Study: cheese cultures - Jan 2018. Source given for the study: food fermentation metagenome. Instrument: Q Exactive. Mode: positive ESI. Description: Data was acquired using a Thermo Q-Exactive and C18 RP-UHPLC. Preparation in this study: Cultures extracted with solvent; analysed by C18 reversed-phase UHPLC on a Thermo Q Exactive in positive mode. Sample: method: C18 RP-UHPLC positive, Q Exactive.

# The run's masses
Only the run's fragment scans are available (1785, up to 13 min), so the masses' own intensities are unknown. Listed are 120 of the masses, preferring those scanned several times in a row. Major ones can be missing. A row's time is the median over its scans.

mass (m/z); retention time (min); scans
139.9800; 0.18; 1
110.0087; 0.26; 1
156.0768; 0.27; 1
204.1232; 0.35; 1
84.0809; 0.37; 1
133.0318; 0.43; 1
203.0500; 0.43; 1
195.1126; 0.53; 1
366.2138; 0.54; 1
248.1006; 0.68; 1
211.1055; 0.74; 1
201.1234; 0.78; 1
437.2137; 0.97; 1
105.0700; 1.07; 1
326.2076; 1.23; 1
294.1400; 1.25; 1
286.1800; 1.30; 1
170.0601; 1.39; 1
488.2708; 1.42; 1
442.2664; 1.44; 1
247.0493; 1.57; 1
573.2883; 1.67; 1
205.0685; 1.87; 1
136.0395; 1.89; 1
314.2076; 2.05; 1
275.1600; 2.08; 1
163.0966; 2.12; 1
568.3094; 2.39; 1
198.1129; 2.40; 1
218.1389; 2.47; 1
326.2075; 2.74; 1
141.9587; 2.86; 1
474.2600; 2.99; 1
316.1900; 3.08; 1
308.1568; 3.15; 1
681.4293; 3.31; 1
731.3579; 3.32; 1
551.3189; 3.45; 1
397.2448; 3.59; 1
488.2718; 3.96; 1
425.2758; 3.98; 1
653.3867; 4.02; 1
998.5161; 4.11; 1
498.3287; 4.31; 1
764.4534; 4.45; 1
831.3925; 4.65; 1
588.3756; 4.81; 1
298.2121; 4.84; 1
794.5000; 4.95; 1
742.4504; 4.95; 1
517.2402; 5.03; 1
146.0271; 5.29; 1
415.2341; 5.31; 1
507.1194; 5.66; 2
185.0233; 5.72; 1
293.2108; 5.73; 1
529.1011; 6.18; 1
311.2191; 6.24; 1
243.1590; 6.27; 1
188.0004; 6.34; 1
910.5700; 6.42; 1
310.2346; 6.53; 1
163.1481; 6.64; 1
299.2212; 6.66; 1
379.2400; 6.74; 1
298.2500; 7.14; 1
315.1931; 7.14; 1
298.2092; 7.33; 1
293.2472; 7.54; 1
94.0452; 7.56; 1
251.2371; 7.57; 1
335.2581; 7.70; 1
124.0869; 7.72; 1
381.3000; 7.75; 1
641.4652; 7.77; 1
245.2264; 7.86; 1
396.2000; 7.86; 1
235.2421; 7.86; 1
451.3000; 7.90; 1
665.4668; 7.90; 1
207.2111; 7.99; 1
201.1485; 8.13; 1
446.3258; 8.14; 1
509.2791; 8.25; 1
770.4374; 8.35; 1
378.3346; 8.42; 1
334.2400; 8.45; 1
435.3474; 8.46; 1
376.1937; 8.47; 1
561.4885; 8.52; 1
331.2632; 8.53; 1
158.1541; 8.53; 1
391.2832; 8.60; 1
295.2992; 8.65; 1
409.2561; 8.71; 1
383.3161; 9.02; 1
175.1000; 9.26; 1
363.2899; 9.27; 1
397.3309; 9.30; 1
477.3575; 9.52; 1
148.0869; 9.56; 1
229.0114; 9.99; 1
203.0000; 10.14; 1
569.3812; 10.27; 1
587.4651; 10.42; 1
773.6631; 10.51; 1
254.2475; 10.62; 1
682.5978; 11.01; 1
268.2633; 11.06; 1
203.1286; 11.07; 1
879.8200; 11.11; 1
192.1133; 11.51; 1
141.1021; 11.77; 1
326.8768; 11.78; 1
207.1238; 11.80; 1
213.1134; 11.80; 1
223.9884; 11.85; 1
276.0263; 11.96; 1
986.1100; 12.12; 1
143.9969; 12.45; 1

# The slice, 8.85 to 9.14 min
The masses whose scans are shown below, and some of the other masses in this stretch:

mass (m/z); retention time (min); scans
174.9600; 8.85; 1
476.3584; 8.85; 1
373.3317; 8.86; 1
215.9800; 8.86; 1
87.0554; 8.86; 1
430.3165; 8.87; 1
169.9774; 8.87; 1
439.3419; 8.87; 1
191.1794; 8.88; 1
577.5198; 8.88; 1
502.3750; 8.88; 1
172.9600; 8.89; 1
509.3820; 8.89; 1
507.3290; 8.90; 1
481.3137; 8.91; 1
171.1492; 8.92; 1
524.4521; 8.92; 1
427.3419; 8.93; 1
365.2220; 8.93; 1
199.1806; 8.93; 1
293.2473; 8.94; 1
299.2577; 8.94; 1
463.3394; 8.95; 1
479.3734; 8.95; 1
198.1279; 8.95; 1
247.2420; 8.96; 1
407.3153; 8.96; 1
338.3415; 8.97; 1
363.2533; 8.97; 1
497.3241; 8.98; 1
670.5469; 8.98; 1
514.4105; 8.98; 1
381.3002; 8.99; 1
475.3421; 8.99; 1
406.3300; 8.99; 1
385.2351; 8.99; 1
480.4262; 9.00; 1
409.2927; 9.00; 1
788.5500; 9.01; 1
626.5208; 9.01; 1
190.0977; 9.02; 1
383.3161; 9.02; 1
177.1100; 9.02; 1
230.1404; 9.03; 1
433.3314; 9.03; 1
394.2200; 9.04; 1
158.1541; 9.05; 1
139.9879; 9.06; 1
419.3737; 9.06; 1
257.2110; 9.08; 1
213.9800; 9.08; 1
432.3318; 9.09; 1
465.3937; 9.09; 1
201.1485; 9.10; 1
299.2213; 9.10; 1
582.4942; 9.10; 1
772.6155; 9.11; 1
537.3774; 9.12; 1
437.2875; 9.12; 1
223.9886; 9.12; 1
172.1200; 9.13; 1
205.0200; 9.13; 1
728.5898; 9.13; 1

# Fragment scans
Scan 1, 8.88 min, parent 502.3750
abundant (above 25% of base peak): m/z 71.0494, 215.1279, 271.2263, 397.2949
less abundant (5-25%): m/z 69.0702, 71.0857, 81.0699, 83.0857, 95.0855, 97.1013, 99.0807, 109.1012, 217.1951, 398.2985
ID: Ranked ion formulas (unconfirmed): C27H52NO7+, score 0.55. Under C27H52NO7+: peaks explained: 397.2949 C23H41O5+, 271.2263 C16H31O3+, 217.1951 C16H25+, 215.1279 C11H19O4+, 109.1012 C8H13+, 99.0807 C6H11O+, 97.1013 C7H13+, 95.0855 C7H11+, 83.0857 C6H11+, 81.0699 C6H9+, 71.0857 C5H11+, 71.0494 C4H7O+, 69.0702 C5H9+.

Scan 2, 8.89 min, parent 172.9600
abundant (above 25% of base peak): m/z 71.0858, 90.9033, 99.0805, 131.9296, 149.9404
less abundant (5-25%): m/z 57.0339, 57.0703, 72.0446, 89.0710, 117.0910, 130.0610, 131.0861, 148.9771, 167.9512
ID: Likely inorganic or metal-containing ion. A better scan would help confirm this.

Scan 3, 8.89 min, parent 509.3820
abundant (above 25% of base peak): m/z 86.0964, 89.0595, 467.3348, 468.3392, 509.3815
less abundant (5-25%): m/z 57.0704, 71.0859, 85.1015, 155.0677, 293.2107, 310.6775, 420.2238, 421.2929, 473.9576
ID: Mass differences fit C3H6 to 467.3348. Low-mass fragments fit 89.0595 C4H9O2+, 86.0964 C5H12N+, 85.1015 C6H13+, 71.0859 C5H11+, 57.0704 C4H9+. Possible markers: 89.0595 (polyethylene glycol unit), 86.0964 (leucine or isoleucine immonium).

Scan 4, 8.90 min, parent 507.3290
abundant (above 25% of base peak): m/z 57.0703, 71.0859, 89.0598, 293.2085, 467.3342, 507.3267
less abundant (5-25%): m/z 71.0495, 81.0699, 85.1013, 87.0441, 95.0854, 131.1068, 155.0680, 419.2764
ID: Low-mass fragments fit 131.1068 C7H15O2+, 95.0854 C7H11+, 89.0598 C4H9O2+, 87.0441 C4H7O2+, 85.1013 C6H13+, 81.0699 C6H9+, 71.0859 C5H11+, 71.0495 C4H7O+, 57.0703 C4H9+. Possible markers: 89.0598 (polyethylene glycol unit). Ranked ion formulas (unconfirmed): C27H48NaO7+, score 0.10.

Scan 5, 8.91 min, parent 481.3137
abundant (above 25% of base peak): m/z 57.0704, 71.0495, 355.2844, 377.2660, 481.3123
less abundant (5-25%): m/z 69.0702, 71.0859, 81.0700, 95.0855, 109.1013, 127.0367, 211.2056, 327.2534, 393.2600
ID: Ion formula probably C25H46NaO7+.
Peak formulas, by exact mass: 57.0704 = C4H9+ | 69.0702 = C5H9+ | 71.0495 = C4H7O+ | 71.0859 = C5H11+ | 81.0700 = C6H9+ | 95.0855 = C7H11+ | 109.1013 = C8H13+ | 127.0367 = C4H8NaO3+ | 211.2056 = C14H27O+ | 327.2534 = C19H35O4+ (loss of C6H11NaO3) | 355.2844 = C21H39O4+ (loss of C4H7NaO3) | 377.2660 = C21H38NaO4+ (loss of C4H8O3) | 393.2600 = C21H38NaO5+ (loss of C4H8O2) | 481.3123 = precursor

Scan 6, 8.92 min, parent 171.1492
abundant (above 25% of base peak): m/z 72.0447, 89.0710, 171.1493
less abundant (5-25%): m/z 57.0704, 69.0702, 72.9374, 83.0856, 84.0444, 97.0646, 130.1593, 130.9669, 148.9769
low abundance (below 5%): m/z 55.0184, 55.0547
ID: Tentatively 3-Cyclohexyl-1,1-dimethylurea, CN(C)C(=O)NC1CCCCC1 (C9H18N2O, [M+H]+).
Structure candidates for C9H18N2O [M+H]+, most likely first: 3-Cyclohexyl-1,1-dimethylurea, CN(C)C(=O)NC1CCCCC1: 0.57 | not listed: 0.43
Peak formulas, by exact mass: 55.0184 = C3H3O+ (loss of C6H16N2) | 55.0547 = C4H7+ (loss of C5H12N2O) | 57.0704 = C4H9+ (loss of C5H10N2O) | 69.0702 = C5H9+ (loss of C4H10N2O) | 72.0447 = C3H6NO+ (loss of C6H13N) | 83.0856 = C6H11+ (loss of C3H8N2O) | 84.0444 = C4H6NO+ (loss of C5H13N) | 89.0710 = C3H9N2O+ (loss of C6H10) | 97.0646 = C6H9O+ (loss of C3H10N2) | 171.1493 = precursor

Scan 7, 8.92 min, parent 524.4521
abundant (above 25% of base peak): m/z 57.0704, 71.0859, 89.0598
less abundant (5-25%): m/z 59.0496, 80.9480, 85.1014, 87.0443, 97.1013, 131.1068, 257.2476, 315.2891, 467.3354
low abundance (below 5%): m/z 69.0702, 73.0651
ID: C28H62NO7+; most likely C28H58O7 as [M+NH4]+. No structure assigned. Likely class: Organooxygen compounds.
Structure candidates for C28H58O7 [M+NH4]+, most likely first: CCCCCCCCCCCCOCC(C)OCC(C)OCC(C)OCC(C)OCCOCCO: 0.16 | not listed: 0.84
Peak formulas, by exact mass: 57.0704 = C4H9+ | 59.0496 = C3H7O+ | 69.0702 = C5H9+ | 71.0859 = C5H11+ | 73.0651 = C4H9O+ | 85.1014 = C6H13+ | 87.0443 = C4H7O2+ | 97.1013 = C7H13+ | 131.1068 = C7H15O2+ | 257.2476 = C16H33O2+

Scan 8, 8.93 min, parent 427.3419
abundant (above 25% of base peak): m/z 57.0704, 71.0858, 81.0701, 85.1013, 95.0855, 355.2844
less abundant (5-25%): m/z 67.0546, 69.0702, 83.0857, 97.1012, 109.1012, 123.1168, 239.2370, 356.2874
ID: Ion formula probably C25H47O5+.
Peak formulas, by exact mass: 57.0704 = C4H9+ | 67.0546 = C5H7+ | 69.0702 = C5H9+ | 71.0858 = C5H11+ | 81.0701 = C6H9+ | 83.0857 = C6H11+ | 85.1013 = C6H13+ | 95.0855 = C7H11+ | 97.1012 = C7H13+ | 109.1012 = C8H13+ | 123.1168 = C9H15+ | 239.2370 = C16H31O+ (loss of C9H16O4) | 355.2844 = C21H39O4+ (loss of C4H8O)

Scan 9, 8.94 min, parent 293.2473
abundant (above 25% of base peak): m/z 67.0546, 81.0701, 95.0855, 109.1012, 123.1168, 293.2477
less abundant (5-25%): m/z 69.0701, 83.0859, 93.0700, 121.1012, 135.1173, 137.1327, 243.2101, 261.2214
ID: A weak lead: FA 18:3 methyl ester, C19H32O2, [M+H]+.
Peak formulas, by exact mass: 67.0546 = C5H7+ | 69.0701 = C5H9+ | 81.0701 = C6H9+ | 83.0859 = C6H11+ | 93.0700 = C7H9+ | 95.0855 = C7H11+ (loss of C12H22O2) | 109.1012 = C8H13+ (loss of C11H20O2) | 121.1012 = C9H13+ (loss of C10H20O2) | 123.1168 = C9H15+ (loss of C10H18O2) | 135.1173 = C10H15+ (loss of C9H18O2) | 137.1327 = C10H17+ (loss of C9H16O2) | 243.2101 = C18H27+ | 261.2214 = C18H29O+ (loss of CH4O) | 293.2477 = precursor

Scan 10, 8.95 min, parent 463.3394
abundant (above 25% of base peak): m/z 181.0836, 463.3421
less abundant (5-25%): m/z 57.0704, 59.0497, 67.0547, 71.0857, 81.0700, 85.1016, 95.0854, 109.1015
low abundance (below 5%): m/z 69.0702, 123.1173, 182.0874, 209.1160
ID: Ion formula probably C26H48NaO5+.
Peak formulas, by exact mass: 57.0704 = C4H9+ | 59.0497 = C3H7O+ | 67.0547 = C5H7+ | 69.0702 = C5H9+ | 71.0857 = C5H11+ | 81.0700 = C6H9+ | 85.1016 = C6H13+ | 95.0854 = C7H11+ | 109.1015 = C8H13+ | 181.0836 = C8H14NaO3+ | 463.3421 = precursor

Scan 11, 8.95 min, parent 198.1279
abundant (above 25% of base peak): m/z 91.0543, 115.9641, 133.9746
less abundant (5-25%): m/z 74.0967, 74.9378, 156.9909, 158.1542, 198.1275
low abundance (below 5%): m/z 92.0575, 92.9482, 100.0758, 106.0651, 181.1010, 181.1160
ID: Composition C14H16N+; not identified further. Much of the strong signal is not assigned to this ion.

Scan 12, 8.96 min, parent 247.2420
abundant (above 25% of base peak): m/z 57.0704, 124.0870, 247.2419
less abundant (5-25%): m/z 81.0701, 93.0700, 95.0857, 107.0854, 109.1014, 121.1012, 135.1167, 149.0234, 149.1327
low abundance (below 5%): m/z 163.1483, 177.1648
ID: Composition C18H31+; not identified further. Much of the strong signal is not assigned to this ion.

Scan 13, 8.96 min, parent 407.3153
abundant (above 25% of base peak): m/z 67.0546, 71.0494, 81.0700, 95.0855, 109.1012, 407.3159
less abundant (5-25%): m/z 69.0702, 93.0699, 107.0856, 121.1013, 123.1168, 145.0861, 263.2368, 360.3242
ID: Ion formula probably C25H43O4+.
Peak formulas, by exact mass: 67.0546 = C5H7+ | 69.0702 = C5H9+ | 71.0494 = C4H7O+ | 81.0700 = C6H9+ | 93.0699 = C7H9+ | 95.0855 = C7H11+ | 107.0856 = C8H11+ | 109.1012 = C8H13+ | 121.1013 = C9H13+ | 123.1168 = C9H15+ | 145.0861 = C7H13O3+ | 263.2368 = C18H31O+ (loss of C7H12O3) | 407.3159 = precursor

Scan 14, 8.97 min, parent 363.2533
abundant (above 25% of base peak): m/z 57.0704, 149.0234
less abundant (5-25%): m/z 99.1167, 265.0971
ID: Tentatively Diheptyl phthalate, CCCCCCCOC(=O)c1ccccc1C(=O)OCCCCCCC or a related isomer (C22H34O4, [M+H]+). Likely class: Benzene and substituted derivatives.
Peak formulas, by exact mass: 57.0704 = C4H9+ | 99.1167 = C7H15+ | 149.0234 = C8H5O3+

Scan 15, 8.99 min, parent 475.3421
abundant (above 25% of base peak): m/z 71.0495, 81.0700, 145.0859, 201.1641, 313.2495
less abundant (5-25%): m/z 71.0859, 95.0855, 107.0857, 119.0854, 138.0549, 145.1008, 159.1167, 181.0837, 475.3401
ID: Ion formula probably C29H47O5+.
Peak formulas, by exact mass: 71.0495 = C4H7O+ | 71.0859 = C5H11+ | 81.0700 = C6H9+ | 95.0855 = C7H11+ | 107.0857 = C8H11+ | 119.0854 = C9H11+ | 145.0859 = C7H13O3+ | 145.1008 = C11H13+ | 159.1167 = C12H15+ | 201.1641 = C15H21+ | 475.3401 = precursor

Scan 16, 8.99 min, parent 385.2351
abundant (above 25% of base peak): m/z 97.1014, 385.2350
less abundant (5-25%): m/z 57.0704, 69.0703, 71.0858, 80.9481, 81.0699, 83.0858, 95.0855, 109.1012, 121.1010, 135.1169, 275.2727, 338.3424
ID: Comes out with scan 14, and the two masses fit one molecule, C22H34O4, as [M+H]+ there and [M+Na]+ here. The ion is then C22H34NaO4+.
Peak formulas, by exact mass: 57.0704 = C4H9+ | 69.0703 = C5H9+ | 71.0858 = C5H11+ | 81.0699 = C6H9+ | 83.0858 = C6H11+ | 95.0855 = C7H11+ | 97.1014 = C7H13+ | 109.1012 = C8H13+ | 121.1010 = C9H13+ | 135.1169 = C10H15+ | 385.2350 = precursor

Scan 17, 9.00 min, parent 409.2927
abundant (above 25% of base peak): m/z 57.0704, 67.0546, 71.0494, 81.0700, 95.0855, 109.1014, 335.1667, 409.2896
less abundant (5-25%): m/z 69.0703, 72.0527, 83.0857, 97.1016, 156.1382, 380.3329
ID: Low-mass fragments fit 156.1382 C9H18NO+, 109.1014 C8H13+, 97.1016 C7H13+, 95.0855 C7H11+, 83.0857 C6H11+, 81.0700 C6H9+, 71.0494 C4H7O+, 69.0703 C5H9+, 67.0546 C5H7+, 57.0704 C4H9+.

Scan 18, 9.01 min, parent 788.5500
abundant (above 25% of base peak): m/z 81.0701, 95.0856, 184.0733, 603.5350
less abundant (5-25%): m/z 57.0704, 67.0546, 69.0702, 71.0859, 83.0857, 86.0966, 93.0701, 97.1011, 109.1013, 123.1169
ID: Low-mass fragments fit 123.1169 C9H15+, 109.1013 C8H13+, 97.1011 C7H13+, 95.0856 C7H11+, 93.0701 C7H9+, 86.0966 C5H12N+, 83.0857 C6H11+, 81.0701 C6H9+, 71.0859 C5H11+, 69.0702 C5H9+, 67.0546 C5H7+, 57.0704 C4H9+.

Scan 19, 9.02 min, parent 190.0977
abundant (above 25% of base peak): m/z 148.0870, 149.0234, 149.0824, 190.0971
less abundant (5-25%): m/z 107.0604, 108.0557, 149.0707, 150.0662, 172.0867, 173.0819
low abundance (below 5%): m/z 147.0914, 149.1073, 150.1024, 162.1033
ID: C10H12N3O+; most likely C10H11N3O as [M+H]+. No structure assigned.

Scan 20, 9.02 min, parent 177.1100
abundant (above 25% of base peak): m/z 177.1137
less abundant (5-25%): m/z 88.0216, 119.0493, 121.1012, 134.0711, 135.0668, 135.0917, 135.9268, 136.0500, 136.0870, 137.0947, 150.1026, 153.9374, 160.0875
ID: Not annotated.

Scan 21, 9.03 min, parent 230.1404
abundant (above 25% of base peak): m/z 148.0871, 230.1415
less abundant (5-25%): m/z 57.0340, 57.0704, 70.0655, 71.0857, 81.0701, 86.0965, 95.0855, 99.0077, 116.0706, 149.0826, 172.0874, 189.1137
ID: Composition C12H16N5+; not identified further. A better scan would help confirm this.
Peak formulas, by exact mass: 57.0704 = C4H9+ (loss of C8H7N5) | 70.0655 = C4H8N+ (loss of C8H8N4) | 71.0857 = C5H11+ (loss of C7H5N5) | 81.0701 = C6H9+ (loss of C6H7N5) | 86.0965 = C5H12N+ (loss of C7H4N4) | 95.0855 = C7H11+ (loss of C5H5N5) | 148.0871 = C8H10N3+ (loss of C4H6N2) | 149.0826 = C7H9N4+ (loss of C5H7N) | 172.0874 = C10H10N3+ (loss of C2H6N2) | 189.1137 = C10H13N4+ (loss of C2H3N) | 230.1415 = precursor

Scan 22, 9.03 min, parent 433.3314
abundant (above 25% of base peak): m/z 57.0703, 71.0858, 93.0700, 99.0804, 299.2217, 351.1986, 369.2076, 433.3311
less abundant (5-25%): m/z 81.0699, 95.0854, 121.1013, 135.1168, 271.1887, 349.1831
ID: Ion formula probably C27H45O4+.
Peak formulas, by exact mass: 57.0703 = C4H9+ | 71.0858 = C5H11+ | 81.0699 = C6H9+ | 93.0700 = C7H9+ | 95.0854 = C7H11+ | 99.0804 = C6H11O+ | 121.1013 = C9H13+ | 135.1168 = C10H15+ | 299.2217 = C17H31O4+ (loss of C10H14) | 433.3311 = precursor

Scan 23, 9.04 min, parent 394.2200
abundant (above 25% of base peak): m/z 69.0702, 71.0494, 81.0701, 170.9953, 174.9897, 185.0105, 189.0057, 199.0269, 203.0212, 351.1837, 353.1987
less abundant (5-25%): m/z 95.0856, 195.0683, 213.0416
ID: Low-mass fragments fit 95.0856 C7H11+, 81.0701 C6H9+, 71.0494 C4H7O+, 69.0702 C5H9+.

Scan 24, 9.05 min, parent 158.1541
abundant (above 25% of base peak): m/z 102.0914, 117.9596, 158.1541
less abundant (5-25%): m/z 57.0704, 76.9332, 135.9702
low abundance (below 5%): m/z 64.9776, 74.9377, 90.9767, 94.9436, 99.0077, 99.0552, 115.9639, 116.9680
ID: C9H20NO+; most likely C9H19NO as [M+H]+. No structure assigned.

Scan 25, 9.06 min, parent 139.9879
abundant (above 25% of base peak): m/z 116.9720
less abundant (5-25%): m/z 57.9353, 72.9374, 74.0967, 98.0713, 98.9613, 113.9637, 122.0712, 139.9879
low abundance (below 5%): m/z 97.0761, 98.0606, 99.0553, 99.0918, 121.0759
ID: Probably not a sample metabolite as such: nickel adduct ion, NiC4H6N2+.

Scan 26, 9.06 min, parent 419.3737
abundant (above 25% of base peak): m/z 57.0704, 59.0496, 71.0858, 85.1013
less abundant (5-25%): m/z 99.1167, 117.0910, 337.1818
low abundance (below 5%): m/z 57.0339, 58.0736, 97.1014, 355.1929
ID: Tentatively CCCCCCCCCCCCOCC(C)OCC(C)OCC(C)OCC(C)O or a related isomer (C24H50O5, [M+H]+). Likely class: Organooxygen compounds.
Peak formulas, by exact mass: 57.0704 = C4H9+ | 59.0496 = C3H7O+ | 71.0858 = C5H11+ | 85.1013 = C6H13+ | 99.1167 = C7H15+ | 117.0910 = C6H13O2+

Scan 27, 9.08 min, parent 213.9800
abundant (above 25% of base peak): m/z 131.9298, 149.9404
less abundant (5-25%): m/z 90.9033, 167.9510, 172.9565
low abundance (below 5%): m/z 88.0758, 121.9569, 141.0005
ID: Likely inorganic or metal-containing ion.

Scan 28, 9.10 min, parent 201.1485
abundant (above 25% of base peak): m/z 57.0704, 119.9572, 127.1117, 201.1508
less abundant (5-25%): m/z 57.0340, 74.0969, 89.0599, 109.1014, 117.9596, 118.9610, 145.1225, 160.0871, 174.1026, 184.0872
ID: A weak lead: MG 8:0, C11H22O4, [M+H-H2O]+.
Peak formulas, by exact mass: 57.0340 = C3H5O+ (loss of C8H16O2) | 57.0704 = C4H9+ (loss of C7H12O3) | 109.1014 = C8H13+ (loss of C3H8O3) | 127.1117 = C8H15O+ (loss of C3H6O2) | 145.1225 = C8H17O2+ (loss of C3H4O) | 201.1508 = precursor

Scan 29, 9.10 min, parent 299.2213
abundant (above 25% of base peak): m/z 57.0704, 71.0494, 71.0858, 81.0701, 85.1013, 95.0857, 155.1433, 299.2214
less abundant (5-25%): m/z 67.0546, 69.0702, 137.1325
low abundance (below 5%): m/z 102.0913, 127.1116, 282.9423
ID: Ion formula probably C17H31O4+.
Peak formulas, by exact mass: 57.0704 = C4H9+ | 67.0546 = C5H7+ | 69.0702 = C5H9+ | 71.0494 = C4H7O+ | 71.0858 = C5H11+ | 81.0701 = C6H9+ | 85.1013 = C6H13+ | 95.0857 = C7H11+ | 137.1325 = C10H17+ (loss of C7H14O4) | 155.1433 = C10H19O+ (loss of C7H12O3) | 299.2214 = precursor

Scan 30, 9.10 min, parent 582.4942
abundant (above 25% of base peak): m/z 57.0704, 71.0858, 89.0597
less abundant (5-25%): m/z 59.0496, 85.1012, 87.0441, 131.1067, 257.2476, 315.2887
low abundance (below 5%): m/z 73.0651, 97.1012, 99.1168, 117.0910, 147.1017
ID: C31H68NO8+; most likely C31H64O8 as [M+NH4]+. No structure assigned. Likely class: Organooxygen compounds.
Structure candidates for C31H64O8 [M+NH4]+, most likely first: CCCCCCCCCCCCOCC(C)OCC(C)OCC(C)OCC(C)OCC(C)OCCOCCO: 0.09 | CCCCCCCCCCCCCOCC(C)OCC(C)OCC(C)OCC(C)OCCOCCOCCO: 0.04 | not listed: 0.87
Peak formulas, by exact mass: 57.0704 = C4H9+ | 59.0496 = C3H7O+ | 71.0858 = C5H11+ | 73.0651 = C4H9O+ | 85.1012 = C6H13+ | 87.0441 = C4H7O2+ | 97.1012 = C7H13+ | 131.1067 = C7H15O2+ | 147.1017 = C7H15O3+ | 257.2476 = C16H33O2+ | 315.2887 = C19H39O3+

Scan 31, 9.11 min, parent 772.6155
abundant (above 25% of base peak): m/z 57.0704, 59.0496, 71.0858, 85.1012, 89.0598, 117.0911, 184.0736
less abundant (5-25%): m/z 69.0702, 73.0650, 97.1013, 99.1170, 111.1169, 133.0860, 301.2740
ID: Low-mass fragments fit 133.0860 C6H13O3+, 117.0911 C6H13O2+, 111.1169 C8H15+, 99.1170 C7H15+, 97.1013 C7H13+, 89.0598 C4H9O2+, 85.1012 C6H13+, 73.0650 C4H9O+, 71.0858 C5H11+, 69.0702 C5H9+, 59.0496 C3H7O+, 57.0704 C4H9+. Possible markers: 133.0860 (polyethylene glycol unit), 89.0598 (polyethylene glycol unit).

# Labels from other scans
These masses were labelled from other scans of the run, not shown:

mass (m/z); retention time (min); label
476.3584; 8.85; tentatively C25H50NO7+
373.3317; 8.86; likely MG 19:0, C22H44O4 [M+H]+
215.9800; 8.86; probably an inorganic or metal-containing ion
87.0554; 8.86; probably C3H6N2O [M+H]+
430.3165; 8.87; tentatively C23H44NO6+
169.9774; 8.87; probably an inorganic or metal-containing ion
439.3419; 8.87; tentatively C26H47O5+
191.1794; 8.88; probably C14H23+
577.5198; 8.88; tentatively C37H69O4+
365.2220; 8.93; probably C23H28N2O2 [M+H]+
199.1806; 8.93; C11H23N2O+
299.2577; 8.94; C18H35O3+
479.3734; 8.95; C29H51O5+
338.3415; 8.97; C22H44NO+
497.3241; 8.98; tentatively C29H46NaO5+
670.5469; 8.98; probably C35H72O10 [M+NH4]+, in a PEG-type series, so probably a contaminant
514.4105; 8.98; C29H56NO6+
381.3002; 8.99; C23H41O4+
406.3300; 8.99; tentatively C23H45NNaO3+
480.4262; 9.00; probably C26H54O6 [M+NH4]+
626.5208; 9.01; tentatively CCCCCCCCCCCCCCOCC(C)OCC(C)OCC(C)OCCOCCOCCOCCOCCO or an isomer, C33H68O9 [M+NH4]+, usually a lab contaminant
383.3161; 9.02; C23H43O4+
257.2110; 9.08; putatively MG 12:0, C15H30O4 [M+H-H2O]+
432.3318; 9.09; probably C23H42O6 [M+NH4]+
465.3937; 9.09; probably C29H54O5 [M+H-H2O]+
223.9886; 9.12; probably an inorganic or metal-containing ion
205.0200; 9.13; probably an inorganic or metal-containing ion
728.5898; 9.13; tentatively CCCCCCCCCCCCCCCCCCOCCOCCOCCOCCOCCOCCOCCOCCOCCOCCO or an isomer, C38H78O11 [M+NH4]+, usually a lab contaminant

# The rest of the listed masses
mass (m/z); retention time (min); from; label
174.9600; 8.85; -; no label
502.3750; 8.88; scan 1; no label
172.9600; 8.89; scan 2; probably an inorganic or metal-containing ion
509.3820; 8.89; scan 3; no label
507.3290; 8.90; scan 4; no label
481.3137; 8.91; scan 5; tentatively C25H46NaO7+
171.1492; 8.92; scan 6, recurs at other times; tentatively 3-Cyclohexyl-1,1-dimethylurea, C9H18N2O [M+H]+ (perhaps background, or a peak's tail)
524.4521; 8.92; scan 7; probably C28H58O7 [M+NH4]+
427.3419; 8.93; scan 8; tentatively C25H47O5+
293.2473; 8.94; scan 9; tentatively FA 18:3 methyl ester, C19H32O2 [M+H]+
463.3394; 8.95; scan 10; tentatively C26H48NaO5+
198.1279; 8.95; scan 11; probably C14H16N+ (the spectrum may be mixed)
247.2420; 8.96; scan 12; probably C18H31+ (the spectrum may be mixed)
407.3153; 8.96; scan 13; tentatively C25H43O4+
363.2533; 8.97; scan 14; tentatively Diheptyl phthalate or an isomer, C22H34O4 [M+H]+, usually a lab contaminant
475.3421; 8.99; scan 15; tentatively C29H47O5+
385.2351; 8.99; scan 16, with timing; probably [M+Na]+ of the molecule that gives 363.2533 (tentatively Diheptyl phthalate or an isomer), usually a lab contaminant
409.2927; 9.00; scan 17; no label
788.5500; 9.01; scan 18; no label
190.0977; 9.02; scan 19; probably C10H11N3O [M+H]+
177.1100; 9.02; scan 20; no label
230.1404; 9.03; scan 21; probably C12H16N5+
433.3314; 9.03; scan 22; tentatively C27H45O4+
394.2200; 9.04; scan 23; no label
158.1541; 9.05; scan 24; probably C9H19NO [M+H]+
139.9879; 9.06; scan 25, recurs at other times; probably a nickel adduct ion (perhaps background, or a peak's tail)
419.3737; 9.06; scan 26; tentatively CCCCCCCCCCCCOCC(C)OCC(C)OCC(C)OCC(C)O or an isomer, C24H50O5 [M+H]+, usually a lab contaminant
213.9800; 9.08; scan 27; probably an inorganic or metal-containing ion
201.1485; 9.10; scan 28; tentatively MG 8:0, C11H22O4 [M+H-H2O]+
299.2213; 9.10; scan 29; tentatively C17H31O4+
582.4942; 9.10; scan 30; probably C31H64O8 [M+NH4]+, in a PEG-type series, so probably a contaminant
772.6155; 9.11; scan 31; no label
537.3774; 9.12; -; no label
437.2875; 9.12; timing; probably [M+Na]+ of the molecule that gives 432.3318 (C23H42O6)
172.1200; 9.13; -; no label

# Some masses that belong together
- At 8.97 min, 2 masses probably come from one molecule, tentatively Diheptyl phthalate or an isomer (C22H34O4), usually a lab contaminant: 363.2533 [M+H]+ and 385.2351 [M+Na]+.
- At 9.09 min, 2 masses probably come from one molecule, C23H42O6: 432.3318 [M+NH4]+ and 437.2875 [M+Na]+.